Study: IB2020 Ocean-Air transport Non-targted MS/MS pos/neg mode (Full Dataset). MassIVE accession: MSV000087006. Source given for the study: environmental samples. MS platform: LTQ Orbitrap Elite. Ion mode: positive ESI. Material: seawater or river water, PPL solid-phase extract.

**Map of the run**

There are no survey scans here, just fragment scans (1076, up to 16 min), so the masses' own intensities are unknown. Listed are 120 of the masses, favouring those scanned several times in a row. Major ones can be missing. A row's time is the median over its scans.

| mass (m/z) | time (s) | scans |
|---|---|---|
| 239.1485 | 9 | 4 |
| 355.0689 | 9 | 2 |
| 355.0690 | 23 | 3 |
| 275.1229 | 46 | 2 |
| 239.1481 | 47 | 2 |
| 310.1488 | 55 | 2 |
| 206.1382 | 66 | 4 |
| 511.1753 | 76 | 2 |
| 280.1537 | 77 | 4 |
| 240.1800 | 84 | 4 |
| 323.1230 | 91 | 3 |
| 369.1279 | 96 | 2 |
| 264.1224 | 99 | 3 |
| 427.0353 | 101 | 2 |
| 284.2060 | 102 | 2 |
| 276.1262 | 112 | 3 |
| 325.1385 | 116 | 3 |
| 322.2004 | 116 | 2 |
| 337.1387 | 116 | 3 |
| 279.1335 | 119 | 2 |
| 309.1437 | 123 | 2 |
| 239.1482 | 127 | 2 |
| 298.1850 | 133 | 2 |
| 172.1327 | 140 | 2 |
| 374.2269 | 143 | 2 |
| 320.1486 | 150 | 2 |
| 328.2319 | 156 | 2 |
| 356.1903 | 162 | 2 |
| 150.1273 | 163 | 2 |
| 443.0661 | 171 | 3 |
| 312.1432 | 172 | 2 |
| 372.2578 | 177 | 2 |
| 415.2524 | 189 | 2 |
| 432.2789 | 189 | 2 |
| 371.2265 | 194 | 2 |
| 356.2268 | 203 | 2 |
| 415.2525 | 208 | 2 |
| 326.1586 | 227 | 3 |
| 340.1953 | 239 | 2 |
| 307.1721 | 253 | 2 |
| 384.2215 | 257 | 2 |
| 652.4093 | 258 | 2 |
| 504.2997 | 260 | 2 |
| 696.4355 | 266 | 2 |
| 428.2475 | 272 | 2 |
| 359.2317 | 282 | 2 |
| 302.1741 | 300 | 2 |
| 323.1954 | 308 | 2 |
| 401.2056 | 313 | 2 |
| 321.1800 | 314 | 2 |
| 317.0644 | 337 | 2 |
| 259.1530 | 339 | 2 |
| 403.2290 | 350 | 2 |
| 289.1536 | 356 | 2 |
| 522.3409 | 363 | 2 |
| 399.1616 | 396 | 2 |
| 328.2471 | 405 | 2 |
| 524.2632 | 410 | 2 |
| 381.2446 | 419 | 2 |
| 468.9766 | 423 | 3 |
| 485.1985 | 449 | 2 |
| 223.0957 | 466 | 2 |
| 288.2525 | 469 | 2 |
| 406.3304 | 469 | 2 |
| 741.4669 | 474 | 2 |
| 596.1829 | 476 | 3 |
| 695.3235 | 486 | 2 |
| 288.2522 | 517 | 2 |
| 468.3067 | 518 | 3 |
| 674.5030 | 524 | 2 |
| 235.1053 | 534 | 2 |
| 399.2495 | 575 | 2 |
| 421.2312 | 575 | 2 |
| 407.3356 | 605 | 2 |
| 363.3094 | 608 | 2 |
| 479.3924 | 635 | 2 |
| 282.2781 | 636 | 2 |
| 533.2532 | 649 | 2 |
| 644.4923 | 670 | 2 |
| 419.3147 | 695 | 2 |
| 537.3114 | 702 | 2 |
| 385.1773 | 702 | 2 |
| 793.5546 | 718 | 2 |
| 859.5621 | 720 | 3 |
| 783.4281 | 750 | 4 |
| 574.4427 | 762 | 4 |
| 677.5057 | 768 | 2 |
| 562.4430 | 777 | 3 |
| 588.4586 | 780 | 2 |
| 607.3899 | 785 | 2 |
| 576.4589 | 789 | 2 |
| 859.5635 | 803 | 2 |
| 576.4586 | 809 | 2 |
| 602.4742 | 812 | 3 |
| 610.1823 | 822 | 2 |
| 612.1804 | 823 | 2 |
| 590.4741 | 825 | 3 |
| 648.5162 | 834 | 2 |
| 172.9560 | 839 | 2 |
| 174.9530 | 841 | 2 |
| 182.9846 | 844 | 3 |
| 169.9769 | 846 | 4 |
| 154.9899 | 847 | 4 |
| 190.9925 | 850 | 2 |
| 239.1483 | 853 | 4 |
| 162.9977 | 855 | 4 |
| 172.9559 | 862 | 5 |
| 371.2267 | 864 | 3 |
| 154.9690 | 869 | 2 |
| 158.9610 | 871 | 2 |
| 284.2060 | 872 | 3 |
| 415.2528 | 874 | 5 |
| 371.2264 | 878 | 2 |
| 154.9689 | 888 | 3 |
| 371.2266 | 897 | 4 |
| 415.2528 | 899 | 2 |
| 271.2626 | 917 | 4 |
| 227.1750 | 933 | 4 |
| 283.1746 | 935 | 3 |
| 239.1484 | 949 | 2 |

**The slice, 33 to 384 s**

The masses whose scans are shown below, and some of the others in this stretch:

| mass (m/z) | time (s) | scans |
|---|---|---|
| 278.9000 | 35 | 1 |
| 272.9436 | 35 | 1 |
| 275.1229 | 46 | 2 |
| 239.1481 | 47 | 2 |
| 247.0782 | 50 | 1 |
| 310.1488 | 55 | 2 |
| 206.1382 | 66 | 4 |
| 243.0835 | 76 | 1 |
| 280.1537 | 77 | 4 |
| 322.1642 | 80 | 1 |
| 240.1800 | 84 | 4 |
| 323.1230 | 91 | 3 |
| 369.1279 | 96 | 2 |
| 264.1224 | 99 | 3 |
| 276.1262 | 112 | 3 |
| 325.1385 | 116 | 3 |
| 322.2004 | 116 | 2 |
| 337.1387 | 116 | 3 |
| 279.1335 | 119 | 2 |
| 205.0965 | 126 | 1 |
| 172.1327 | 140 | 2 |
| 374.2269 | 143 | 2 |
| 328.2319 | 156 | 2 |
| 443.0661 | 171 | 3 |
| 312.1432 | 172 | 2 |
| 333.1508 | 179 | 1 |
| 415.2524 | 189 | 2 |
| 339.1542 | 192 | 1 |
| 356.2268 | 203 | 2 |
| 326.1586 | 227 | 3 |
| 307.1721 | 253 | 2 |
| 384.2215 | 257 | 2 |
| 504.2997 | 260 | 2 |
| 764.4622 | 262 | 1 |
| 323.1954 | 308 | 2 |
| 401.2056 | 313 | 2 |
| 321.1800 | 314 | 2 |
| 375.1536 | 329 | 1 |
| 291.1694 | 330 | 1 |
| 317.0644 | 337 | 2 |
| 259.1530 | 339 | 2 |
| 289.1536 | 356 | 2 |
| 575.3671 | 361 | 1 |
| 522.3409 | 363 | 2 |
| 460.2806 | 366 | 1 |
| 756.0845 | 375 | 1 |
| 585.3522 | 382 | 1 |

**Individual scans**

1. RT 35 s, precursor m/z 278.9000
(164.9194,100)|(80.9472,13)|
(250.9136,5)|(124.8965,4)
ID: Reads as inorganic or metal-containing ion. Estimated probability 0.80.

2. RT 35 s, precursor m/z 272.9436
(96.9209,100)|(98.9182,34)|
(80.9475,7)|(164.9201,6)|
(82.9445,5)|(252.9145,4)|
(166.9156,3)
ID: Reads as inorganic or metal-containing ion. Estimated probability 0.80.

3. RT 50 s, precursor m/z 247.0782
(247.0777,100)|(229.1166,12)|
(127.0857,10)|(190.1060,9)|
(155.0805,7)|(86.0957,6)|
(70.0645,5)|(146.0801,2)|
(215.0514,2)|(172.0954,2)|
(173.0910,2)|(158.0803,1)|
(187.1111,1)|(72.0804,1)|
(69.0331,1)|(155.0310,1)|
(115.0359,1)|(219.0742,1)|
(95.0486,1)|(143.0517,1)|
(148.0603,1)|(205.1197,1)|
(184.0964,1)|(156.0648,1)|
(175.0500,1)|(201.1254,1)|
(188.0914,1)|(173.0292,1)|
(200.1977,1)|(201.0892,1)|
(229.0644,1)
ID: Precursor loses CH4O to 215.0514. Fragments with one fitting formula: 173.0910 C7H13N2O3+, 156.0648 C7H10NO3+, 155.0805 C7H11N2O2+, 127.0857 C6H11N2O+, 95.0486 C6H7O+, 72.0804 C4H10N+, 70.0645 C4H8N+, 69.0331 C4H5O+. No formula scored well. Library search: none.

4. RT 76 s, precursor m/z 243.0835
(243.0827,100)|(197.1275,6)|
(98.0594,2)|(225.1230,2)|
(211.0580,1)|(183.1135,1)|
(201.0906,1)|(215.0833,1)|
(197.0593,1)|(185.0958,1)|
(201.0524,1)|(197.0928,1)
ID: Ion formula probably C9H16NaO6+. This ion alone may not settle the call.

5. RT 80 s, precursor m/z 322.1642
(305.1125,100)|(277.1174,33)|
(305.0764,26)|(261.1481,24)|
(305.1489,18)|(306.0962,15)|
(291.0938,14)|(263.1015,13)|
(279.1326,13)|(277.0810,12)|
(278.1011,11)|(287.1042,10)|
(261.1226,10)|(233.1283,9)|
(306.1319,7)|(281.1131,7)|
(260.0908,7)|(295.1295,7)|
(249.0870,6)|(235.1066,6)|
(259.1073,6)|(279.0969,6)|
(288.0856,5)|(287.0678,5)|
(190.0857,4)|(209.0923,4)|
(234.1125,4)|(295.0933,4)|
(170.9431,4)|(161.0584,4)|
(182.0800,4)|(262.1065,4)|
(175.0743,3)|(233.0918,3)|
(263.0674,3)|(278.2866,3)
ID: Ion formula probably C17H24NO5+. The call may need more than this one scan. Some main peaks are unassigned, so the spectrum may be mixed.

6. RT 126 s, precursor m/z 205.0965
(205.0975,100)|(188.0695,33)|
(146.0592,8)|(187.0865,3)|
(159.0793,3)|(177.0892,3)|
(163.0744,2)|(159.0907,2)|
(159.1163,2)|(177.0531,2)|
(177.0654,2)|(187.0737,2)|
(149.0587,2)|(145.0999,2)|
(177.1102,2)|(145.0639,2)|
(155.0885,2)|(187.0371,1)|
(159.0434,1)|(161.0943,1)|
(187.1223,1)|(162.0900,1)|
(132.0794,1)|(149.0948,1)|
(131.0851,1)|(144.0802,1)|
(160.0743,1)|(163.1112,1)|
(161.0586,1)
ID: Precursor loses NH3 to 188.0695. Tentative formulas, best first: C11H13N2O2+, score 0.94. If right, neutral C11H12N2O2, [M+H]+. Under C11H13N2O2+: fragments: 188.0695 C11H10NO2+, 177.0654 C9H9N2O2+, 163.0744 C10H11O2+, 159.0907 C10H11N2+, 159.0434 C10H7O2+, 149.0587 C9H9O2+, 146.0592 C9H8NO+, 145.0639 C10H9O+. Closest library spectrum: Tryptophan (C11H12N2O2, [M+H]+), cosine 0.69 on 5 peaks; too weak to name it.

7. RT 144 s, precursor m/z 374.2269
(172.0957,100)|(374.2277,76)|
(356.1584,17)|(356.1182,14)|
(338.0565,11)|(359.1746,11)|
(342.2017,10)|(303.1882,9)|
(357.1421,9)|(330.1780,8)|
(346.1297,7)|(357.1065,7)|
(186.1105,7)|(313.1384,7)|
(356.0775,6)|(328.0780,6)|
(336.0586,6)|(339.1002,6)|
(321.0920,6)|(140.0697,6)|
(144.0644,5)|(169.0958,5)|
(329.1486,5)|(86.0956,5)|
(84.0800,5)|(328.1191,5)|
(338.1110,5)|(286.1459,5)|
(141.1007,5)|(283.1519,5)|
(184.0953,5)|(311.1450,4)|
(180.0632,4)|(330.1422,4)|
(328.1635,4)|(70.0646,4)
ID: C17H32N3O6+; most likely C17H31N3O6 as [M+H]+. No structure assigned. Estimated probability 0.93. Class: Carboxylic acids and derivatives. A better scan would help confirm this.
Possible structures for C17H31N3O6 [M+H]+ (probability): COC(=O)CCC(=O)NCCCCNCCCNC(=O)CCC(=O)OC (in silico), p=19% | something else, p=81%
Peaks: 374.2277 C17H32N3O6+ (precursor) | 283.1519 C15H23O5+ | 186.1105 C9H16NO3+ | 184.0953 C9H14NO3+ | 172.0957 C8H14NO3+ | 169.0958 C8H13N2O2+ | 144.0644 C6H10NO3+ | 141.1007 C7H13N2O+ | 140.0697 C7H10NO2+ | 86.0956 C5H12N+ | 84.0800 C5H10N+

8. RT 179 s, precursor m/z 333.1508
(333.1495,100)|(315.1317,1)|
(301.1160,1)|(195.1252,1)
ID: Ion formula probably C13H26NaO8+. This ion alone may not settle the call.

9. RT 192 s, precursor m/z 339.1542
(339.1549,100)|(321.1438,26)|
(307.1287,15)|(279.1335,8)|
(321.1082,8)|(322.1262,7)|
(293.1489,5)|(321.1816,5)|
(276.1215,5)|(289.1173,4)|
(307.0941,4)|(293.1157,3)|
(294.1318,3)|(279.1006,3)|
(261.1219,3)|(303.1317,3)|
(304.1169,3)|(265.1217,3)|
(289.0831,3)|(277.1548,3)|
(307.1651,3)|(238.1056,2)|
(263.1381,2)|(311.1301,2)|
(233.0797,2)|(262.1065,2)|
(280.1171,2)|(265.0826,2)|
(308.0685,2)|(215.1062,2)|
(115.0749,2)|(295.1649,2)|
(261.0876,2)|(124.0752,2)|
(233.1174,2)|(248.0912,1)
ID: Precursor loses NH3 to 322.1262, CH3NO to 294.1318, CH2O2 to 293.1489, C2H4O2 to 279.1335. Fragments with one fitting formula: 124.0752 C7H10NO+, 115.0749 C6H11O2+. No formula scored well. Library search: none.

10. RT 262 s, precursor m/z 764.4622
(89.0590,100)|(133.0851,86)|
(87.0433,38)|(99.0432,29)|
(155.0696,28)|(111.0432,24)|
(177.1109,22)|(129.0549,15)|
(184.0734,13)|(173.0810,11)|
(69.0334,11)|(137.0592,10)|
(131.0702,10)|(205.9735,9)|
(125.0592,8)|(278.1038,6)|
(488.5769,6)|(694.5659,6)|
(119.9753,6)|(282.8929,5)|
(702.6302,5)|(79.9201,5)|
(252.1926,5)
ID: Fragments with one fitting formula: 173.0810 C9H9N4+, 155.0696 C8H11O3+, 137.0592 C8H9O2+, 133.0851 C6H13O3+, 125.0592 C7H9O2+, 111.0432 C6H7O2+, 99.0432 C5H7O2+, 89.0590 C4H9O2+, 87.0433 C4H7O2+, 69.0334 C4H5O+. No formula scored well. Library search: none.

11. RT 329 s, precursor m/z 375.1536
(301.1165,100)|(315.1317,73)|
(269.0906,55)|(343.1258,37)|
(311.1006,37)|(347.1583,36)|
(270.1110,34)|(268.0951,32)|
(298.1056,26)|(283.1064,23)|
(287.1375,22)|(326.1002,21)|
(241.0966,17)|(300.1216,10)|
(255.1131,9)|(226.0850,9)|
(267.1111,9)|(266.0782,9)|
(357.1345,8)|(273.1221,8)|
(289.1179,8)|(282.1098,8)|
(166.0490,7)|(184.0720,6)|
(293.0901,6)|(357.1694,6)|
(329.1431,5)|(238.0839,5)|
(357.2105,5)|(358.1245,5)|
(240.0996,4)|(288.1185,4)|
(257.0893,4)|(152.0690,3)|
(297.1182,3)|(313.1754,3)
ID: Precursor loses CO to 347.1583, CH4O to 343.1258, C2H4O2 to 315.1317, C2H5NO2 to 300.1216. Tentative formulas, best first: C19H23N2O6+, score 0.84. If right, neutral C19H22N2O6, [M+H]+. Under C19H23N2O6+: assigned ions: 347.1583 C18H23N2O5+, 343.1258 C18H19N2O5+, 326.1002 C18H16NO5+, 315.1317 C17H19N2O4+, 311.1006 C17H15N2O4+, 301.1165 C16H17N2O4+, 300.1216 C17H18NO4+, 298.1056 C17H16NO4+, 293.0901 C17H13N2O3+, 287.1375 C16H19N2O3+, 283.1064 C16H15N2O3+, 282.1098 C17H16NO3+, 273.1221 C15H17N2O3+, 270.1110 C16H16NO3+, 269.0906 C15H13N2O3+, 268.0951 C16H14NO3+, 267.1111 C16H15N2O2+, 241.0966 C14H13N2O2+, 240.0996 C15H14NO2+, 238.0839 C15H12NO2+, 226.0850 C14H12NO2+, 166.0490 C8H8NO3+. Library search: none.

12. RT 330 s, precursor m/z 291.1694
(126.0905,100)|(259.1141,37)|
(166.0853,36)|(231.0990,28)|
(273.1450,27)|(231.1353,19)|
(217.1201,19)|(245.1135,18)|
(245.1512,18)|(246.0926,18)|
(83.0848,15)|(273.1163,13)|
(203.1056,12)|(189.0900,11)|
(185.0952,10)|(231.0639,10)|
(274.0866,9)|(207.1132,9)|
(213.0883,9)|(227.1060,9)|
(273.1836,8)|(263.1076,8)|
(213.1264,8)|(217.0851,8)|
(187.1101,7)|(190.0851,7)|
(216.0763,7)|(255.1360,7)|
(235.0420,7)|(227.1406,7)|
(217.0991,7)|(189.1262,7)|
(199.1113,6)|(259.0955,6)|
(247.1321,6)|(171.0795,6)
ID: C16H23N2O3+; most likely C16H22N2O3 as [M+H]+. No structure assigned. Estimated probability 0.82.
Peaks: 247.1321 C15H19O3+ | 227.1060 C15H15O2+ | 217.1201 C14H17O2+ | 217.0851 C13H13O3+ | 213.1264 C15H17O+ | 203.1056 C13H15O2+ | 199.1113 C14H15O+ | 190.0851 C11H12NO2+ | 189.1262 C13H17O+ | 189.0900 C12H13O2+ | 187.1101 C13H15O+ | 185.0952 C13H13O+ | 171.0795 C12H11O+ | 166.0853 C9H12NO2+ | 126.0905 C7H12NO+ | 83.0848 C6H11+

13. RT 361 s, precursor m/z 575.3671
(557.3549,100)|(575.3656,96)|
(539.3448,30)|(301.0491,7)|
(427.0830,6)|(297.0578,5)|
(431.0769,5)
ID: Precursor loses H2O to 557.3549, 2 H2O to 539.3448. No formula scored well. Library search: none.

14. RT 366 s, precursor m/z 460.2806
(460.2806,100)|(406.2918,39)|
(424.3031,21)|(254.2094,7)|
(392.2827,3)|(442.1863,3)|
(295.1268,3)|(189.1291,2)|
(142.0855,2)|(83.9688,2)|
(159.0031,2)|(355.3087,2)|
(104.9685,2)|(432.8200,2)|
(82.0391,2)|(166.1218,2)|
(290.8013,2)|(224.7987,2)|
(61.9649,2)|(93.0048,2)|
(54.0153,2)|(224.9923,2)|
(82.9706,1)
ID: Precursor loses HCl to 424.3031. Fragments with one fitting formula: 142.0855 C7H12NO2+. No formula scored well. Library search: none.

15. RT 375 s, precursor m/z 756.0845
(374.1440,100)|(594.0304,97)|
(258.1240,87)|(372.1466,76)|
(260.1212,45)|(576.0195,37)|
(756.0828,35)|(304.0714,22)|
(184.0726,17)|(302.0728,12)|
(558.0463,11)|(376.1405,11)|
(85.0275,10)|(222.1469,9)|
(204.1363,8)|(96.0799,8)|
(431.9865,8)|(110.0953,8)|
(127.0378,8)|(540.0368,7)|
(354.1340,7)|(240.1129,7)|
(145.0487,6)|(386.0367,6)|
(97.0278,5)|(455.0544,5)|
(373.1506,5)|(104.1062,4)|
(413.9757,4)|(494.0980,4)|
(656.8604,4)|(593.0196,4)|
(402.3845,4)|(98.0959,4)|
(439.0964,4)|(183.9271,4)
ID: Precursor loses C6H10O5 to 594.0304, C6H12O6 to 576.0195. Fragments with one fitting formula: 145.0487 C6H9O4+, 127.0378 C6H7O3+, 110.0953 C7H12N+, 97.0278 C5H5O2+, 96.0799 C6H10N+, 85.0275 C4H5O2+. No formula scored well. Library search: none.

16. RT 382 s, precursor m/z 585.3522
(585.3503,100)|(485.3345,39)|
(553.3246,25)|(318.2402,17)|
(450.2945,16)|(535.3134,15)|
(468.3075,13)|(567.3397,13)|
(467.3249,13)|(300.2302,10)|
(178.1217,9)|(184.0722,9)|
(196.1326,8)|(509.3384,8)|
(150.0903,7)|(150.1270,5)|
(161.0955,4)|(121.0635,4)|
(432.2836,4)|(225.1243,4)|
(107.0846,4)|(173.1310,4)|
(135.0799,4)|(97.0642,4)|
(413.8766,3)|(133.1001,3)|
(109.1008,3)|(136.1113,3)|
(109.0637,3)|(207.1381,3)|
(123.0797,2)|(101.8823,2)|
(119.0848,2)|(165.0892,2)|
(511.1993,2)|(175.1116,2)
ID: Ion formula probably C33H49N2O7+. Estimated probability 0.55.
Peaks: 585.3503 C33H49N2O7+ (precursor) | 567.3397 C33H47N2O6+ | 553.3246 C32H45N2O6+ | 535.3134 C32H43N2O5+ | 485.3345 C29H45N2O4+ | 468.3075 C29H42NO4+ | 467.3249 C29H43N2O3+ | 450.2945 C26H42O6+• | 432.2836 C26H40O5+• | 318.2402 C20H32NO2+ | 300.2302 C20H30NO+ | 196.1326 C11H18NO2+ | 178.1217 C11H16NO+ | 173.1310 C13H17+ | 165.0892 C10H13O2+ | 161.0955 C11H13O+ | 150.1270 C10H16N+ | 150.0903 C9H12NO+ | 136.1113 C9H14N+ | 135.0799 C9H11O+ | 133.1001 C10H13+ | 123.0797 C8H11O+ | 121.0635 C8H9O+ | 119.0848 C9H11+ | 109.1008 C8H13+ | 109.0637 C7H9O+ | 107.0846 C8H11+ | 97.0642 C6H9O+

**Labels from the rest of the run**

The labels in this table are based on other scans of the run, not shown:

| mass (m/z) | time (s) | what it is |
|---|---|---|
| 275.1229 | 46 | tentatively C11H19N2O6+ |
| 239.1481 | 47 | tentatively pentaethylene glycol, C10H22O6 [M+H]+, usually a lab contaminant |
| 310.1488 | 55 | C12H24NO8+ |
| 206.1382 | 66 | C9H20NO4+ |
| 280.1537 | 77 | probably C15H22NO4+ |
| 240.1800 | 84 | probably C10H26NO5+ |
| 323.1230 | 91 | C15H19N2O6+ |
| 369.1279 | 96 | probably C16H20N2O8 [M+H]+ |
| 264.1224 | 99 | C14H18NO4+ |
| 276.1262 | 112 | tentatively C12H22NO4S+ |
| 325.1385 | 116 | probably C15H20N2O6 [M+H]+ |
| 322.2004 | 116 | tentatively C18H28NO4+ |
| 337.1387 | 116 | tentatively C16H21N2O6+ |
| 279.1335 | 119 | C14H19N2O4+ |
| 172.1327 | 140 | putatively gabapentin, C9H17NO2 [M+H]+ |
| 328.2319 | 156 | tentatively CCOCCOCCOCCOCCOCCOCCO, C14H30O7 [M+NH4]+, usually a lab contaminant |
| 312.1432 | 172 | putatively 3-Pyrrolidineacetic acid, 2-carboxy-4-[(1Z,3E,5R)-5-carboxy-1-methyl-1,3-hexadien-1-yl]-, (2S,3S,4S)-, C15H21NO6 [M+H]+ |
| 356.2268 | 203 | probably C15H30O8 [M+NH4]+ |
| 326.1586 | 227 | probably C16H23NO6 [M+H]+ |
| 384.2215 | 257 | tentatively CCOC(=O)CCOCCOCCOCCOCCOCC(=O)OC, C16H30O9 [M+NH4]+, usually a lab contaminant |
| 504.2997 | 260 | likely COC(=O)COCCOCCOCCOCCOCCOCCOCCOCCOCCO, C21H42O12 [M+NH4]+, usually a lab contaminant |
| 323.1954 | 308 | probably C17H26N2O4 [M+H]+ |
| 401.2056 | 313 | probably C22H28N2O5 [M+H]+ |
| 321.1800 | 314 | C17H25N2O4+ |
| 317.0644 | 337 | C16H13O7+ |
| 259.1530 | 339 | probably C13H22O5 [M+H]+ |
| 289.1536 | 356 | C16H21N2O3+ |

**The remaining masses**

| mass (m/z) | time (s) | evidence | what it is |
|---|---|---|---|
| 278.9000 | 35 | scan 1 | probably an inorganic or metal-containing ion |
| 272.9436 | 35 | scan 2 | probably an inorganic or metal-containing ion |
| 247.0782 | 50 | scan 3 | no label |
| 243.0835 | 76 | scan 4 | tentatively C9H16NaO6+ |
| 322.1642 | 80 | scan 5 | tentatively C17H24NO5+ (the spectrum may be mixed) |
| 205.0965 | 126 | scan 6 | no label |
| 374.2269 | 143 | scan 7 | probably C17H31N3O6 [M+H]+ |
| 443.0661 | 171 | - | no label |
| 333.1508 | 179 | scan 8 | tentatively C13H26NaO8+ |
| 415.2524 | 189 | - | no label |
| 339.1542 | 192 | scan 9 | no label |
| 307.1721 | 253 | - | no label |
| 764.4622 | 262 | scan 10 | no label |
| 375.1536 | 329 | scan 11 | no label |
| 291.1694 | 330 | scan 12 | probably C16H22N2O3 [M+H]+ |
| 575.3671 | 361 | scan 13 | no label |
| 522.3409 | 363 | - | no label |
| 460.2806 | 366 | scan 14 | no label |
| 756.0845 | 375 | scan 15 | no label |
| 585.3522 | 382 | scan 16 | tentatively C33H49N2O7+ |